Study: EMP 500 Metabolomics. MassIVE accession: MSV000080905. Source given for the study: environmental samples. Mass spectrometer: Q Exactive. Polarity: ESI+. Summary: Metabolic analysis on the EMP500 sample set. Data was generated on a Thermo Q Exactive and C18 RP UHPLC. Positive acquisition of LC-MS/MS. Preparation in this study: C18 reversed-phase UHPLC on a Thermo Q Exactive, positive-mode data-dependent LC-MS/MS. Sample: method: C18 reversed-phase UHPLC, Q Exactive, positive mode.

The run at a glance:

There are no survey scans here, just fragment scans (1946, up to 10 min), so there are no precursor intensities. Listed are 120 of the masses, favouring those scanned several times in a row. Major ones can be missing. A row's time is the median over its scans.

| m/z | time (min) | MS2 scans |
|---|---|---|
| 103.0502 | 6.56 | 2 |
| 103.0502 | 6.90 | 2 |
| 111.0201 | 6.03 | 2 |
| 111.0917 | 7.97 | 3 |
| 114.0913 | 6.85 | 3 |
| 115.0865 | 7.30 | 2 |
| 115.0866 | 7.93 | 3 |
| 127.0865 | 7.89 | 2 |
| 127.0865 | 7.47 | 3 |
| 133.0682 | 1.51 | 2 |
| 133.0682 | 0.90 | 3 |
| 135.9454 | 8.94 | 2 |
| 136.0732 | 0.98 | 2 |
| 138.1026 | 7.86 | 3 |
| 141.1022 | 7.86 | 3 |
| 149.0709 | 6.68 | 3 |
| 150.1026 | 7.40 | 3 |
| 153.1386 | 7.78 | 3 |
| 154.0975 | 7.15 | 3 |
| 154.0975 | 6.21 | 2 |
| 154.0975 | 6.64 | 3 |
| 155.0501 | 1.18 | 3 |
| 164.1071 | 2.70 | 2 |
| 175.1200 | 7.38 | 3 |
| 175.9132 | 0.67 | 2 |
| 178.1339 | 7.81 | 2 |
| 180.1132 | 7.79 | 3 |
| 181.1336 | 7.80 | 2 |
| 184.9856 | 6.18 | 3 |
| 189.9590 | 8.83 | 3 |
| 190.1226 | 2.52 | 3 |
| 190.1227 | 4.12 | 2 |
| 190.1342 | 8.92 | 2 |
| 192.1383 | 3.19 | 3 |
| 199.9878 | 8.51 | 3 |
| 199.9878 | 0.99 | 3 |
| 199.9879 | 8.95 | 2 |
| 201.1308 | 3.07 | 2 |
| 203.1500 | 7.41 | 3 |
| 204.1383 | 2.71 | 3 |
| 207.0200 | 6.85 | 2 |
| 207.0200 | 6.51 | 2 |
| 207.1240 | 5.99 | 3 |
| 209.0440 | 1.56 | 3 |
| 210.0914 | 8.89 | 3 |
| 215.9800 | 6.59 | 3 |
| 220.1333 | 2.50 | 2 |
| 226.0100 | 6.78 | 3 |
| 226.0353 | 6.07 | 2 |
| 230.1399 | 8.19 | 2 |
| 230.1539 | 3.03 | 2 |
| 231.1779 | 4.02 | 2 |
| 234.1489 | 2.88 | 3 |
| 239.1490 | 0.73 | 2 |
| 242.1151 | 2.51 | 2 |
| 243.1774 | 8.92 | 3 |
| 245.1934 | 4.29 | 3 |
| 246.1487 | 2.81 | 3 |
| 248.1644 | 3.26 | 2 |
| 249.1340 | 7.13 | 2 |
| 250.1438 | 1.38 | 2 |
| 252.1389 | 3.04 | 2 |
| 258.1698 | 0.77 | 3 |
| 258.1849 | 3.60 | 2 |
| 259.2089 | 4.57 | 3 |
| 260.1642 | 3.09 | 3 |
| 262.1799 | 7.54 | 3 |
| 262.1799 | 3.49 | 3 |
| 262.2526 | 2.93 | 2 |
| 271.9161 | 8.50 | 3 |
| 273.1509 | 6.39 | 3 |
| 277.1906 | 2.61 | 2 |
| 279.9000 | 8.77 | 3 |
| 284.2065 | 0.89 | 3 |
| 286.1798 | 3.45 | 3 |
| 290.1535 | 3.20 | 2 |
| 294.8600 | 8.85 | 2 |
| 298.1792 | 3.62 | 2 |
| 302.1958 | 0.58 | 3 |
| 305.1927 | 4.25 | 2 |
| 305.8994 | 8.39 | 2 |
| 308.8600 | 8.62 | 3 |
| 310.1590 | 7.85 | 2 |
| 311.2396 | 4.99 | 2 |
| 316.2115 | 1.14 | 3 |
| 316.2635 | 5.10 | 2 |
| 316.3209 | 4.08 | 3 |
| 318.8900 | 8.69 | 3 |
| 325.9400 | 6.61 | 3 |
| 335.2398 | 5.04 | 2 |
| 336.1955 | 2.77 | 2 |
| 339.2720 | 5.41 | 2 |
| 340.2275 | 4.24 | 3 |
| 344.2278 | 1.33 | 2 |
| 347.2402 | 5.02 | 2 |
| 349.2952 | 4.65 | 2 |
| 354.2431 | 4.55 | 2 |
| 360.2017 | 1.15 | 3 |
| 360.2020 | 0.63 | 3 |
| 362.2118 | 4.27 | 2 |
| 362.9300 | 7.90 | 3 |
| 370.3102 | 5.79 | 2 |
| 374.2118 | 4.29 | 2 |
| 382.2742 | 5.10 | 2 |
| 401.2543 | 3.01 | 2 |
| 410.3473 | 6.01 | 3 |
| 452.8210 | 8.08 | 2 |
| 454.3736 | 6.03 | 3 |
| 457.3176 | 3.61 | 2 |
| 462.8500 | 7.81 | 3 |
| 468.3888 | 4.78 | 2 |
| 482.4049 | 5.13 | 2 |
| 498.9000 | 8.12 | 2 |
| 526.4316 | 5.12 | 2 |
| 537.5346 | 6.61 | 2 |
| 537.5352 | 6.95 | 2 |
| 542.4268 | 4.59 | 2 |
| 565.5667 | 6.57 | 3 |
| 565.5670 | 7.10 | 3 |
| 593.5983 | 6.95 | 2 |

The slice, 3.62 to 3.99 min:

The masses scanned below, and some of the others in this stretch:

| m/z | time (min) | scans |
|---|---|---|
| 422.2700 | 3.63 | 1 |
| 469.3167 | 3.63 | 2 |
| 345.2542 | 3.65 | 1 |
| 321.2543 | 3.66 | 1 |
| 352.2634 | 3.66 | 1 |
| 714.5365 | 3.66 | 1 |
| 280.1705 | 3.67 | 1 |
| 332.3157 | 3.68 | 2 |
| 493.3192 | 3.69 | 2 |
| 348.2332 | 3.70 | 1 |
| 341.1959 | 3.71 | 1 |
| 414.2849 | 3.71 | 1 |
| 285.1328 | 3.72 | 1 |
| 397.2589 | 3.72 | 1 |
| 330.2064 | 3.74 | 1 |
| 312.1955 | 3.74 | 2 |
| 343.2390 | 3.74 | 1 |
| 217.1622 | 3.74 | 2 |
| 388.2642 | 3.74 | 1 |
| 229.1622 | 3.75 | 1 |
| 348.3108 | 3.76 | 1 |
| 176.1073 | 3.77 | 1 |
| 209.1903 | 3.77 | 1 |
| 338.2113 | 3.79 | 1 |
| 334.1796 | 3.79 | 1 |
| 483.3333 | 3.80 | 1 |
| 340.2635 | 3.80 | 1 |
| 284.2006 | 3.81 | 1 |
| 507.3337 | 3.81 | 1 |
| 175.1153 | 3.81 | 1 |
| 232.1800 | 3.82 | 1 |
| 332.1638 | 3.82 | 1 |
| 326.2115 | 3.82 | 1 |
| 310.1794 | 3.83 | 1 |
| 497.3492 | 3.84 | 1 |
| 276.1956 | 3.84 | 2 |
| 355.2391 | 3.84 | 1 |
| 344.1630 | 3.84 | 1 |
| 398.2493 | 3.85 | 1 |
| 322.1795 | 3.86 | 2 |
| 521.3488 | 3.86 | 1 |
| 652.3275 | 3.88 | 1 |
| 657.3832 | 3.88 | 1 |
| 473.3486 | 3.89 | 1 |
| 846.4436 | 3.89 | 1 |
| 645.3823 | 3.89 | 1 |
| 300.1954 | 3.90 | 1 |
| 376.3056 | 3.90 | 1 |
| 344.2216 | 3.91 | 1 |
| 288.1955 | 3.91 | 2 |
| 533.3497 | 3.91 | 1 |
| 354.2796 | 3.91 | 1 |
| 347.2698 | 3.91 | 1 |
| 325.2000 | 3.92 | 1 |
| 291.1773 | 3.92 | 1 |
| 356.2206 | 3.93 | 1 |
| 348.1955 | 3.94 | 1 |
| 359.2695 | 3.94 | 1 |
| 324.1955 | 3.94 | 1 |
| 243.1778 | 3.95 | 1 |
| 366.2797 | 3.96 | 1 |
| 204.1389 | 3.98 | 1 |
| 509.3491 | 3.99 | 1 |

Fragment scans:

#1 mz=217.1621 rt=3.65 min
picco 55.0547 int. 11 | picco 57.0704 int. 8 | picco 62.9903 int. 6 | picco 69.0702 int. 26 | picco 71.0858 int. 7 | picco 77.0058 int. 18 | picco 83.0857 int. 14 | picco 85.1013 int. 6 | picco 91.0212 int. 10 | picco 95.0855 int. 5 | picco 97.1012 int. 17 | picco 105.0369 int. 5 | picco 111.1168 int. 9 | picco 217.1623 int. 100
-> Likely formula C12H24OS ([M+H]+, ion C12H25OS+).
Ranked candidates for C12H24OS [M+H]+:
- CCCCCCCCCCCC=S=O (in silico): 0.10
- something else: 0.90
Peaks:
- 55.0547: C4H7+
- 57.0704: C4H9+
- 62.9903: CH3OS+
- 69.0702: C5H9+
- 71.0858: C5H11+
- 77.0058: C2H5OS+
- 83.0857: C6H11+
- 85.1013: C6H13+
- 91.0212: C3H7OS+
- 95.0855: C7H11+
- 97.1012: C7H13+
- 105.0369: C4H9OS+
- 111.1168: C8H15+
- 217.1623: C12H25OS+ (precursor)

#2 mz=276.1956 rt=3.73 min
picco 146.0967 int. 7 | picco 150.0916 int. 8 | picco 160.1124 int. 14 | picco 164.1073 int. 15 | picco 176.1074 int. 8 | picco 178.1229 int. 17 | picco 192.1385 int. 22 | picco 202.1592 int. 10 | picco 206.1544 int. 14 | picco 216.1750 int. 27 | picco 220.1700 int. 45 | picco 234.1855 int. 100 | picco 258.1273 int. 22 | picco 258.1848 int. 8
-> Ion formula C17H26NO2+; adduct and structure open.
Peaks:
- 146.0967: C10H12N+
- 150.0916: C9H12NO+
- 160.1124: C11H14N+
- 164.1073: C10H14NO+
- 176.1074: C11H14NO+
- 178.1229: C11H16NO+ (loss of C6H10O)
- 192.1385: C12H18NO+ (loss of C5H8O)
- 202.1592: C14H20N+ (loss of C3H6O2)
- 206.1544: C13H20NO+ (loss of C4H6O)
- 216.1750: C15H22N+ (loss of C2H4O2)
- 220.1700: C14H22NO+ (loss of C3H4O)
- 234.1855: C15H24NO+ (loss of C2H2O)
- 258.1848: C17H24NO+ (loss of H2O)

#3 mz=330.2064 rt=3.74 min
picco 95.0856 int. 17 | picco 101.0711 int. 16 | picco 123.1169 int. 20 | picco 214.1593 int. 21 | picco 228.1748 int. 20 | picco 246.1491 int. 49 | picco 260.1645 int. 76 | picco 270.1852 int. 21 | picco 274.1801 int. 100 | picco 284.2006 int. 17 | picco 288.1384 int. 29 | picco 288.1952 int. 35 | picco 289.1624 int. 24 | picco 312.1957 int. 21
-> Ion formula C20H28NO3+; adduct and structure open.
Peaks:
- 95.0856: C7H11+
- 123.1169: C9H15+
- 214.1593: C15H20N+
- 228.1748: C16H22N+
- 246.1491: C15H20NO2+ (loss of C5H8O)
- 260.1645: C16H22NO2+ (loss of C4H6O)
- 270.1852: C18H24NO+ (loss of C2H4O2)
- 274.1801: C17H24NO2+ (loss of C3H4O)
- 284.2006: C19H26NO+ (loss of CH2O2)
- 288.1952: C18H26NO2+ (loss of C2H2O)
- 312.1957: C20H26NO2+ (loss of H2O)

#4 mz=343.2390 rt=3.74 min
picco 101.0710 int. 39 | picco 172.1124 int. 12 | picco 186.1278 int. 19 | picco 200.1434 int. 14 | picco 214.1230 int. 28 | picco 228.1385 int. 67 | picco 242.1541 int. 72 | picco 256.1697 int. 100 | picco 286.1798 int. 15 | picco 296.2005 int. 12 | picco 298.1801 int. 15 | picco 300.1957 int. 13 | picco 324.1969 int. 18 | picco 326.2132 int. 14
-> Likely formula C21H30N2O2 ([M+H]+, ion C21H31N2O2+).
Peaks:
- 101.0710: C4H9N2O+
- 172.1124: C12H14N+
- 186.1278: C13H16N+
- 200.1434: C14H18N+
- 214.1230: C14H16NO+
- 228.1385: C15H18NO+
- 242.1541: C16H20NO+
- 256.1697: C17H22NO+ (loss of C4H9NO)
- 286.1798: C18H24NO2+ (loss of C3H7N)
- 296.2005: C20H26NO+ (loss of CH5NO)
- 298.1801: C19H24NO2+ (loss of C2H7N)
- 300.1957: C19H26NO2+ (loss of C2H5N)
- 326.2132: C21H28NO2+ (loss of NH3)

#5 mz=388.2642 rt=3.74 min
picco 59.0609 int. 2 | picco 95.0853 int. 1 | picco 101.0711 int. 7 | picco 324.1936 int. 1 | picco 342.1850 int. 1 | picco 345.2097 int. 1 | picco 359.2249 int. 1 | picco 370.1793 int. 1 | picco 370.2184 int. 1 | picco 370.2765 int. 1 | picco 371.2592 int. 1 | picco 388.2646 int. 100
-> Tentative composition C27H34NO+. Another ion of the same compound would help confirm this.

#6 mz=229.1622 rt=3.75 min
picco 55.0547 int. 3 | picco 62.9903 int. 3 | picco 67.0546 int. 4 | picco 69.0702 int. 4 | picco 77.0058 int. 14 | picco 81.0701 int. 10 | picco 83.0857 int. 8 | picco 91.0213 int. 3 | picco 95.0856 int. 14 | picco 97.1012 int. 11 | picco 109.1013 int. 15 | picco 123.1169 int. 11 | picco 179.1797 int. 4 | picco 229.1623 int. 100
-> Likely formula C13H24OS ([M+H]+, ion C13H25OS+).
Peaks:
- 55.0547: C4H7+
- 62.9903: CH3OS+
- 67.0546: C5H7+
- 69.0702: C5H9+
- 77.0058: C2H5OS+
- 81.0701: C6H9+
- 83.0857: C6H11+
- 91.0213: C3H7OS+
- 95.0856: C7H11+
- 97.1012: C7H13+
- 109.1013: C8H13+
- 123.1169: C9H15+
- 179.1797: C13H23+ (loss of H2OS)
- 229.1623: C13H25OS+ (precursor)

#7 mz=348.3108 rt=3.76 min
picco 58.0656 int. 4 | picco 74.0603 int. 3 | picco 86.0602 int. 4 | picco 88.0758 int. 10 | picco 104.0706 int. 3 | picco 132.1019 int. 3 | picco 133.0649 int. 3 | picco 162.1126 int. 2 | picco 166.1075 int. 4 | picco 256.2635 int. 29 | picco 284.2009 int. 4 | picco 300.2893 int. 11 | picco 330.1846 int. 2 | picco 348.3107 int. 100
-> Ion formula C19H42NO4+; adduct and structure open.
Peaks:
- 58.0656: C3H8N+
- 74.0603: C3H8NO+
- 86.0602: C4H8NO+
- 88.0758: C4H10NO+
- 104.0706: C4H10NO2+
- 132.1019: C6H14NO2+
- 162.1126: C7H16NO3+
- 166.1075: C6H16NO4+
- 256.2635: C16H34NO+ (loss of C3H8O3)
- 300.2893: C18H38NO2+ (loss of CH4O2)
- 348.3107: C19H42NO4+ (precursor)

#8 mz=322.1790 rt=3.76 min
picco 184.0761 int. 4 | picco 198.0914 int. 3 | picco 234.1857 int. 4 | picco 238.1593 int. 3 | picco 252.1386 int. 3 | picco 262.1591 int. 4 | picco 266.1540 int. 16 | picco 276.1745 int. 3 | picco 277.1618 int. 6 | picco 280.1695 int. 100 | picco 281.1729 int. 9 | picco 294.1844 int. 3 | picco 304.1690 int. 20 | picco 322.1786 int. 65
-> Tentative composition C19H25NNaO2+. Another ion of the same compound would help confirm this.
Peaks:
- 234.1857: C15H24NO+ (loss of C4HNaO)
- 266.1540: C18H20NO+
- 280.1695: C19H22NO+
- 304.1690: C19H23NNaO+ (loss of H2O)
- 322.1786: C19H25NNaO2+ (precursor)

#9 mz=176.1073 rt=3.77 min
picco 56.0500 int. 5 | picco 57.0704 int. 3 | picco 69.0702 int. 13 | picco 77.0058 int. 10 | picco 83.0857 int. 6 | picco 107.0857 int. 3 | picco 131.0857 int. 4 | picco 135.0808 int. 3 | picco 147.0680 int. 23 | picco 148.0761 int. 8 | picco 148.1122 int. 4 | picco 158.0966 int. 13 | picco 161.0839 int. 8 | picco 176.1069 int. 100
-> Ion formula C11H14NO+; adduct and structure open.
Peaks:
- 56.0500: C3H6N+
- 57.0704: C4H9+
- 69.0702: C5H9+
- 83.0857: C6H11+ (loss of C5H3NO)
- 107.0857: C8H11+ (loss of C3H3NO)
- 131.0857: C10H11+ (loss of CH3NO)
- 135.0808: C9H11O+ (loss of C2H3N)
- 147.0680: C9H9NO+•
- 148.0761: C9H10NO+ (loss of C2H4)
- 148.1122: C10H14N+ (loss of CO)
- 158.0966: C11H12N+ (loss of H2O)
- 161.0839: C10H11NO+•
- 176.1069: C11H14NO+ (precursor)

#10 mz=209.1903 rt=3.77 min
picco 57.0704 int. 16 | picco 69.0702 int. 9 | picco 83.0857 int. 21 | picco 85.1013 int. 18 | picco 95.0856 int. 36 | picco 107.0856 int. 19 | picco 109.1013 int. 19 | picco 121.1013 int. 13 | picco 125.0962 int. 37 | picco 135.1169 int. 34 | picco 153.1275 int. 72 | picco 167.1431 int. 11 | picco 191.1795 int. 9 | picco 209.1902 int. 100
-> Ion formula C14H25O+; adduct and structure open.
Peaks:
- 57.0704: C4H9+
- 69.0702: C5H9+
- 83.0857: C6H11+
- 85.1013: C6H13+
- 95.0856: C7H11+
- 107.0856: C8H11+
- 109.1013: C8H13+
- 121.1013: C9H13+ (loss of C5H12O)
- 125.0962: C8H13O+ (loss of C6H12)
- 135.1169: C10H15+ (loss of C4H10O)
- 153.1275: C10H17O+ (loss of C4H8)
- 167.1431: C11H19O+ (loss of C3H6)
- 191.1795: C14H23+ (loss of H2O)
- 209.1902: C14H25O+ (precursor)

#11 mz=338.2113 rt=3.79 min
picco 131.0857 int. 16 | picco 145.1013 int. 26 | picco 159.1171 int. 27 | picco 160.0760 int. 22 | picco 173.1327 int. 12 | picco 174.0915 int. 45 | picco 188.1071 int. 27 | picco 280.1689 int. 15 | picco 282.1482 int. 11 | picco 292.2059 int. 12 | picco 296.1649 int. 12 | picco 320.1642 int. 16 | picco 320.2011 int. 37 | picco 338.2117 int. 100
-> Tentative composition C22H28NO2+.
Peaks:
- 131.0857: C10H11+
- 145.1013: C11H13+
- 159.1171: C12H15+
- 160.0760: C10H10NO+
- 173.1327: C13H17+
- 174.0915: C11H12NO+
- 188.1071: C12H14NO+
- 280.1689: C19H22NO+ (loss of C3H6O)
- 282.1482: C18H20NO2+ (loss of C4H8)
- 292.2059: C21H26N+ (loss of CH2O2)
- 296.1649: C19H22NO2+ (loss of C3H6)
- 320.2011: C22H26NO+ (loss of H2O)
- 338.2117: C22H28NO2+ (precursor)

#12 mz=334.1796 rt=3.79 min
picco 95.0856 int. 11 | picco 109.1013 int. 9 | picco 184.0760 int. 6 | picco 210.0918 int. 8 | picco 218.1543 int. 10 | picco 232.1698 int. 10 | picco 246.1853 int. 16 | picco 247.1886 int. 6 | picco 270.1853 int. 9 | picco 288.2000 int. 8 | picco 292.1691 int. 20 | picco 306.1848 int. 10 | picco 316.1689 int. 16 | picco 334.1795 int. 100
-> Tentative composition C22H24NO2+. This scan alone may not settle the call.
Peaks:
- 95.0856: C7H11+
- 109.1013: C8H13+
- 184.0760: C12H10NO+
- 210.0918: C14H12NO+
- 218.1543: C14H20NO+
- 292.1691: C20H22NO+ (loss of C2H2O)
- 306.1848: C21H24NO+ (loss of CO)
- 316.1689: C22H22NO+ (loss of H2O)
- 334.1795: C22H24NO2+ (precursor)

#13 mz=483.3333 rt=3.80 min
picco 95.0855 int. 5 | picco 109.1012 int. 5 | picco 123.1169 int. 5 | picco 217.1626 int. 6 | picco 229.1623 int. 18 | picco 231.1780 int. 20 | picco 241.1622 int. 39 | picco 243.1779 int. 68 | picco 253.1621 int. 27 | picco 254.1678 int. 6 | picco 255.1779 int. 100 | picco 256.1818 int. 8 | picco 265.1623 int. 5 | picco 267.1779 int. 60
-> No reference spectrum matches. No confident formula. Fragments with one fitting formula: 123.1169 C9H15+, 109.1012 C8H13+, 95.0855 C7H11+.

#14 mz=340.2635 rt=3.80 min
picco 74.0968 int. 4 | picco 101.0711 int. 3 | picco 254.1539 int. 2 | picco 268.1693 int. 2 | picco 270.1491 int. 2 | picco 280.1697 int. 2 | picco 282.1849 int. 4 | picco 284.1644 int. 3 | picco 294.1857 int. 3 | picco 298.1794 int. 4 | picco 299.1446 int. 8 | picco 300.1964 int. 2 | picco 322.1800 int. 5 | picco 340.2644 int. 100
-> Tentative composition C23H34NO+. Another ion of the same compound would help confirm this.

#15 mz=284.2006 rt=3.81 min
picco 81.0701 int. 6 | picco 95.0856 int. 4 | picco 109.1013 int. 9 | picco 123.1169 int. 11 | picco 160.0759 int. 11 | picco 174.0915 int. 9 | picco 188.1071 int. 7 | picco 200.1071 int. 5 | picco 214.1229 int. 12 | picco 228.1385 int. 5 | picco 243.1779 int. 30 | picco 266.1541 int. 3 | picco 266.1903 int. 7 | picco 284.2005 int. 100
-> Tentative composition C19H26NO+.
Peaks:
- 81.0701: C6H9+
- 95.0856: C7H11+
- 109.1013: C8H13+
- 123.1169: C9H15+
- 160.0759: C10H10NO+
- 174.0915: C11H12NO+
- 188.1071: C12H14NO+ (loss of C7H12)
- 200.1071: C13H14NO+ (loss of C6H12)
- 214.1229: C14H16NO+ (loss of C5H10)
- 228.1385: C15H18NO+ (loss of C4H8)
- 266.1903: C19H24N+ (loss of H2O)
- 284.2005: C19H26NO+ (precursor)

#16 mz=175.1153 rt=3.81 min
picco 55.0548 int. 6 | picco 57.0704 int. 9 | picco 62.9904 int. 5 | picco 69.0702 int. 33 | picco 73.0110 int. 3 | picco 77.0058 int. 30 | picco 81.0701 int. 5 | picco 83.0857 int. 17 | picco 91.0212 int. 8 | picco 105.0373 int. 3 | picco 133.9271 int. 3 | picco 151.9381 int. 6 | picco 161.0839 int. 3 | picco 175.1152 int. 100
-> Likely formula C9H18OS ([M+H]+, ion C9H19OS+).
Peaks:
- 55.0548: C4H7+
- 57.0704: C4H9+
- 62.9904: CH3OS+
- 69.0702: C5H9+
- 73.0110: C3H5S+
- 77.0058: C2H5OS+ (loss of C7H14)
- 81.0701: C6H9+
- 83.0857: C6H11+ (loss of C3H8OS)
- 91.0212: C3H7OS+ (loss of C6H12)
- 105.0373: C4H9OS+ (loss of C5H10)
- 175.1152: C9H19OS+ (precursor)

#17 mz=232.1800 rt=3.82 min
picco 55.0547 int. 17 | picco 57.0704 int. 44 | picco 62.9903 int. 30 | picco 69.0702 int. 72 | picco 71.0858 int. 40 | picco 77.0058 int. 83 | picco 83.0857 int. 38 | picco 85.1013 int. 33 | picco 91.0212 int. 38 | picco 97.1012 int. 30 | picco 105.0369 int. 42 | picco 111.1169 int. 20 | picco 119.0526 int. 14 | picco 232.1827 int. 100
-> Tentative composition C13H27OS+. What was isolated is the M+1 isotope of that ion.

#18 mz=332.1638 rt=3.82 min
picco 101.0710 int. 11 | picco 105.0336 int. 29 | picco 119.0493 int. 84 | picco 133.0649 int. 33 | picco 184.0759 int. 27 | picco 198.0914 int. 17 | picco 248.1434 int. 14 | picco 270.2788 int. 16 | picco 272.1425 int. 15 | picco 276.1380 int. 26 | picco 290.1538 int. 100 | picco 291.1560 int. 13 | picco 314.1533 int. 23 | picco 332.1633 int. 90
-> Likely formula C20H23NO2 ([M+Na]+, ion C20H23NNaO2+). Another ion of the same compound would help confirm this.
Peaks:
- 105.0336: C7H5O+
- 119.0493: C8H7O+
- 133.0649: C9H9O+
- 184.0759: C12H10NO+
- 198.0914: C13H12NO+
- 248.1434: C18H18N+ (loss of C2H5NaO2)
- 276.1380: C19H18NO+
- 290.1538: C20H20NO+
- 314.1533: C20H21NNaO+ (loss of H2O)
- 332.1633: C20H23NNaO2+ (precursor)

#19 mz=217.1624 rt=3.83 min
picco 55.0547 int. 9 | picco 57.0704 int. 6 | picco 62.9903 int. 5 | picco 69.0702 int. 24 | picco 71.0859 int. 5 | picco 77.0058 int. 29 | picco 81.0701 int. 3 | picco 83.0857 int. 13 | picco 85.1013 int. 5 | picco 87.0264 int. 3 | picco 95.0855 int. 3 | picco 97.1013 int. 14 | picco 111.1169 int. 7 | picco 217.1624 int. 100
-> Likely formula C12H24OS ([M+H]+, ion C12H25OS+).
Ranked candidates for C12H24OS [M+H]+:
- CCCCCCCCCCCC=S=O (in silico): 0.10
- something else: 0.90
Peaks:
- 55.0547: C4H7+
- 57.0704: C4H9+
- 62.9903: CH3OS+
- 69.0702: C5H9+
- 71.0859: C5H11+
- 77.0058: C2H5OS+
- 81.0701: C6H9+
- 83.0857: C6H11+
- 85.1013: C6H13+
- 87.0264: C4H7S+
- 95.0855: C7H11+
- 97.1013: C7H13+
- 111.1169: C8H15+
- 217.1624: C12H25OS+ (precursor)

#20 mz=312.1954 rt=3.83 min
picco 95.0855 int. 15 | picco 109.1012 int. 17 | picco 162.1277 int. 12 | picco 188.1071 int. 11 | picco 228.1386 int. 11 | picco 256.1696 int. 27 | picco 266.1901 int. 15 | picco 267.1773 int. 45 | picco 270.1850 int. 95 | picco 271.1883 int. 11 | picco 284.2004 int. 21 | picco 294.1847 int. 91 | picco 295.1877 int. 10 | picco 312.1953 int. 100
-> Tentative composition C20H26NO2+.
Peaks:
- 95.0855: C7H11+
- 109.1012: C8H13+
- 162.1277: C11H16N+
- 188.1071: C12H14NO+
- 228.1386: C15H18NO+ (loss of C5H8O)
- 256.1696: C17H22NO+ (loss of C3H4O)
- 266.1901: C19H24N+ (loss of CH2O2)
- 270.1850: C18H24NO+ (loss of C2H2O)
- 284.2004: C19H26NO+ (loss of CO)
- 294.1847: C20H24NO+ (loss of H2O)
- 312.1953: C20H26NO2+ (precursor)

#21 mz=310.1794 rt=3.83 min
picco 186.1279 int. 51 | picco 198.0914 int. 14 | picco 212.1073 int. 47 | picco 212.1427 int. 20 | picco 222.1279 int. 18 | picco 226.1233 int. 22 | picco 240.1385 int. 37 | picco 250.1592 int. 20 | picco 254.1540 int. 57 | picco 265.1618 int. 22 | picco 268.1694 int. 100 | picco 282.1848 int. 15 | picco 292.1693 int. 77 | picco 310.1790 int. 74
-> Tentative composition C20H24NO2+.
Peaks:
- 186.1279: C13H16N+
- 198.0914: C13H12NO+
- 212.1073: C14H14NO+ (loss of C6H10O)
- 212.1427: C15H18N+ (loss of C5H6O2)
- 222.1279: C16H16N+ (loss of C4H8O2)
- 226.1233: C15H16NO+ (loss of C5H8O)
- 240.1385: C16H18NO+ (loss of C4H6O)
- 250.1592: C18H20N+ (loss of C2H4O2)
- 254.1540: C17H20NO+ (loss of C3H4O)
- 268.1694: C18H22NO+ (loss of C2H2O)
- 282.1848: C19H24NO+ (loss of CO)
- 292.1693: C20H22NO+ (loss of H2O)
- 310.1790: C20H24NO2+ (precursor)

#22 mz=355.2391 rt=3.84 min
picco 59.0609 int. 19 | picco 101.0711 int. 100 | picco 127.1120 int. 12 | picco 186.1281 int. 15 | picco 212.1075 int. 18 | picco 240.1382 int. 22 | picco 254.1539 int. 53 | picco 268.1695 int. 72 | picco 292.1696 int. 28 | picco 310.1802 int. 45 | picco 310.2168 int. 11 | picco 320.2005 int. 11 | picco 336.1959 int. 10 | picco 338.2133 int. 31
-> Tentative composition C22H31N2O2+.
Peaks:
- 59.0609: C2H7N2+
- 101.0711: C4H9N2O+
- 127.1120: C8H15O+
- 186.1281: C13H16N+
- 212.1075: C14H14NO+
- 240.1382: C16H18NO+
- 254.1539: C17H20NO+
- 268.1695: C18H22NO+ (loss of C4H9NO)
- 292.1696: C20H22NO+
- 310.1802: C20H24NO2+ (loss of C2H7N)
- 310.2168: C21H28NO+ (loss of CH3NO)
- 320.2005: C22H26NO+ (loss of H2O + NH3)
- 338.2133: C22H28NO2+ (loss of NH3)

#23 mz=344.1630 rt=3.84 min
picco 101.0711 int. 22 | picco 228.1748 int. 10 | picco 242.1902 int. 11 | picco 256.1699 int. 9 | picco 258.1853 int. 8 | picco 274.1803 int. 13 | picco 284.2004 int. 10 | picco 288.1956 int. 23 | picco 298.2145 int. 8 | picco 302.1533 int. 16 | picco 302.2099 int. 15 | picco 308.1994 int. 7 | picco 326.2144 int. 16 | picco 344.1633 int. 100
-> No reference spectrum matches. No confident formula. Losses from the precursor: C2H2O to 302.1533. Fragments with one fitting formula: 101.0711 C4H9N2O+.

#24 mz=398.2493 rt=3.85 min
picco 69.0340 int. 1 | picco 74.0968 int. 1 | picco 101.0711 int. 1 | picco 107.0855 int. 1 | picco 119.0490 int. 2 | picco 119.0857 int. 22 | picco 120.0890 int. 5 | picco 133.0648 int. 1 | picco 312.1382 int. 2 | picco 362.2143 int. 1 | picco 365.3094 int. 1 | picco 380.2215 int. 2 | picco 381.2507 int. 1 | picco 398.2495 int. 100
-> Tentative composition C19H37NNaO6+. Another ion of the same compound would help confirm this.
Peaks:
- 74.0968: C4H12N+
- 119.0490: C8H7O+
- 119.0857: C9H11+
- 133.0648: C9H9O+
- 398.2495: C19H37NNaO6+ (precursor)

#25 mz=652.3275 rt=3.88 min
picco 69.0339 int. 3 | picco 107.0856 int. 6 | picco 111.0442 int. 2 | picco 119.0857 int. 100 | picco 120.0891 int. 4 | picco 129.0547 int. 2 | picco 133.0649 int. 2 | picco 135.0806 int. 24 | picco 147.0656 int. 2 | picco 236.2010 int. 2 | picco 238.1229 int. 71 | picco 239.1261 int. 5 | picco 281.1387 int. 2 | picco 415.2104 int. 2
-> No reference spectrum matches. No confident formula. Fragments with one fitting formula: 135.0806 C9H11O+, 119.0857 C9H11+, 107.0856 C8H11+.

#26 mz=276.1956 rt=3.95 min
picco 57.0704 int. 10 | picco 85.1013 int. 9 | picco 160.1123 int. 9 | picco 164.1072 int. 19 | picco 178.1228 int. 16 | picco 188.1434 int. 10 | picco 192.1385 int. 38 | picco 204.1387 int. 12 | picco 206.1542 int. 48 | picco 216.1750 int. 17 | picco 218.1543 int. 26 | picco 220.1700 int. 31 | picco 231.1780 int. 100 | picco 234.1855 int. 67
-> Ion formula C17H26NO2+; adduct and structure open.
Peaks:
- 57.0704: C4H9+
- 85.1013: C6H13+
- 160.1123: C11H14N+
- 164.1072: C10H14NO+
- 178.1228: C11H16NO+ (loss of C6H10O)
- 188.1434: C13H18N+ (loss of C4H8O2)
- 192.1385: C12H18NO+ (loss of C5H8O)
- 204.1387: C13H18NO+ (loss of C4H8O)
- 206.1542: C13H20NO+ (loss of C4H6O)
- 216.1750: C15H22N+ (loss of C2H4O2)
- 218.1543: C14H20NO+ (loss of C3H6O)
- 220.1700: C14H22NO+ (loss of C3H4O)
- 234.1855: C15H24NO+ (loss of C2H2O)

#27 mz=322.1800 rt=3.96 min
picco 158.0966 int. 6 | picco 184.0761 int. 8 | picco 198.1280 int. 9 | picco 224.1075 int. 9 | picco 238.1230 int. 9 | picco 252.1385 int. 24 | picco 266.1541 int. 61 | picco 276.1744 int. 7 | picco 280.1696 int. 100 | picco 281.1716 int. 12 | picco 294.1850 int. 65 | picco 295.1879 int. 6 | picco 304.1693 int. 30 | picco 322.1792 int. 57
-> Tentative composition C21H24NO2+. May be an in-source fragment.
Peaks:
- 158.0966: C11H12N+
- 184.0761: C12H10NO+
- 198.1280: C14H16N+
- 224.1075: C15H14NO+ (loss of C6H10O)
- 238.1230: C16H16NO+ (loss of C5H8O)
- 252.1385: C17H18NO+ (loss of C4H6O)
- 266.1541: C18H20NO+ (loss of C3H4O)
- 276.1744: C20H22N+ (loss of CH2O2)
- 280.1696: C19H22NO+ (loss of C2H2O)
- 294.1850: C20H24NO+ (loss of CO)
- 304.1693: C21H22NO+ (loss of H2O)
- 322.1792: C21H24NO2+ (precursor)

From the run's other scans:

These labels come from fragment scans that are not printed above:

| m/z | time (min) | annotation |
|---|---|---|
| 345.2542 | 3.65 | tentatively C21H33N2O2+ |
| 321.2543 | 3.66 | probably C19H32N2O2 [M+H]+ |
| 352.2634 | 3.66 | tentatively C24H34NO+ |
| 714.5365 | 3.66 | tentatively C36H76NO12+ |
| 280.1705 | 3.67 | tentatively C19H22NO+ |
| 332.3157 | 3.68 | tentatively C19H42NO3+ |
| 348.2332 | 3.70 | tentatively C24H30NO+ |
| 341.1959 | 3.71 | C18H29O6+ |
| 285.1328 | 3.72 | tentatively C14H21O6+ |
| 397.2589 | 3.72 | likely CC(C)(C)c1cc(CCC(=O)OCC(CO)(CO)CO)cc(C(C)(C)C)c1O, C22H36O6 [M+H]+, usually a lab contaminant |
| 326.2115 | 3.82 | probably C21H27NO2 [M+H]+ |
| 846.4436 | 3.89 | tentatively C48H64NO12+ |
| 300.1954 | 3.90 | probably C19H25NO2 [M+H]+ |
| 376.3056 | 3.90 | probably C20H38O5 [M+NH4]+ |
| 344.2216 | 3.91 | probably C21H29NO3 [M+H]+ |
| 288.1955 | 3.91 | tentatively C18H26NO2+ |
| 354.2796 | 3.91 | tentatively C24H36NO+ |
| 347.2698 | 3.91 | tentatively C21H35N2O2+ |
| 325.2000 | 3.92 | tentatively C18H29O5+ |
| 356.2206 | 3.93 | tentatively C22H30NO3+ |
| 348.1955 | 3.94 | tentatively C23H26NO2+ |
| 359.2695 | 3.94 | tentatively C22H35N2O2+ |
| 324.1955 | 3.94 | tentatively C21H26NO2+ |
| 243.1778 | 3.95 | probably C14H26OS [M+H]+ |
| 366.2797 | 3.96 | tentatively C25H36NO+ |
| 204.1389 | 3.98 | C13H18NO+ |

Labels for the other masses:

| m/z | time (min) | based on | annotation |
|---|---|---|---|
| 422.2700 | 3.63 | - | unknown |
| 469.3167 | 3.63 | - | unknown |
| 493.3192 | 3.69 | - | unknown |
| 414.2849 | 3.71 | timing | probably [M+NH4]+ of the molecule that gives 397.2589 (C22H36O6), usually a lab contaminant |
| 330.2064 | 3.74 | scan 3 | C20H28NO3+ |
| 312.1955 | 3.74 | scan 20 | tentatively C20H26NO2+ |
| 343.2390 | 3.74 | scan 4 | probably C21H30N2O2 [M+H]+ |
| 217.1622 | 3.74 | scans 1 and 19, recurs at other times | probably C12H24OS [M+H]+ (perhaps background, or a peak's tail) |
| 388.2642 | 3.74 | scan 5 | tentatively C27H34NO+ |
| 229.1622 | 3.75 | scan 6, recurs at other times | probably C13H24OS [M+H]+ (perhaps background, or a peak's tail) |
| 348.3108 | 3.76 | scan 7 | C19H42NO4+ |
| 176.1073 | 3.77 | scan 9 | C11H14NO+ |
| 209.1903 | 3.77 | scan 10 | C14H25O+ |
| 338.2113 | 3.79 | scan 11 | tentatively C22H28NO2+ |
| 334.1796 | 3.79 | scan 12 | tentatively C22H24NO2+ |
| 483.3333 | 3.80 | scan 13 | unknown |
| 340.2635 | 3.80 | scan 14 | tentatively C23H34NO+ |
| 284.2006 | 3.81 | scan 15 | tentatively C19H26NO+ |
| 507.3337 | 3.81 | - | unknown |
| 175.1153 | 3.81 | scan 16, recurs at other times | probably C9H18OS [M+H]+ (perhaps background, or a peak's tail) |
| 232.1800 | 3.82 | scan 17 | perhaps an isotope peak of C13H27OS+ |
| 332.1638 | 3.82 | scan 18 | probably C20H23NO2 [M+Na]+ |
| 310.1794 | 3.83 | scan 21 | tentatively C20H24NO2+ |
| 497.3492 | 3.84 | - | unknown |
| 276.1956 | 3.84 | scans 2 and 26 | C17H26NO2+ |
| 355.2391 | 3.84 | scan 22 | tentatively C22H31N2O2+ |
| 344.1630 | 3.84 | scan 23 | unknown |
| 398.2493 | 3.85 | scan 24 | tentatively C19H37NNaO6+ |
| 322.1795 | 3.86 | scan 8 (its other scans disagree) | tentatively C19H25NNaO2+ |
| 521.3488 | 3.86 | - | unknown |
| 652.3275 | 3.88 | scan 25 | unknown |
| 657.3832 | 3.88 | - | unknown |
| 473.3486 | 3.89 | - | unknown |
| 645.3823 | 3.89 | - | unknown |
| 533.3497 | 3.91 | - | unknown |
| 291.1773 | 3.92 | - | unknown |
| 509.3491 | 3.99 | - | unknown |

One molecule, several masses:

- At 3.72 min, 2 masses probably come from one molecule, likely CC(C)(C)c1cc(CCC(=O)OCC(CO)(CO)CO)cc(C(C)(C)C)c1O (C22H36O6), usually a lab contaminant: 397.2589 [M+H]+ and 414.2849 [M+NH4]+.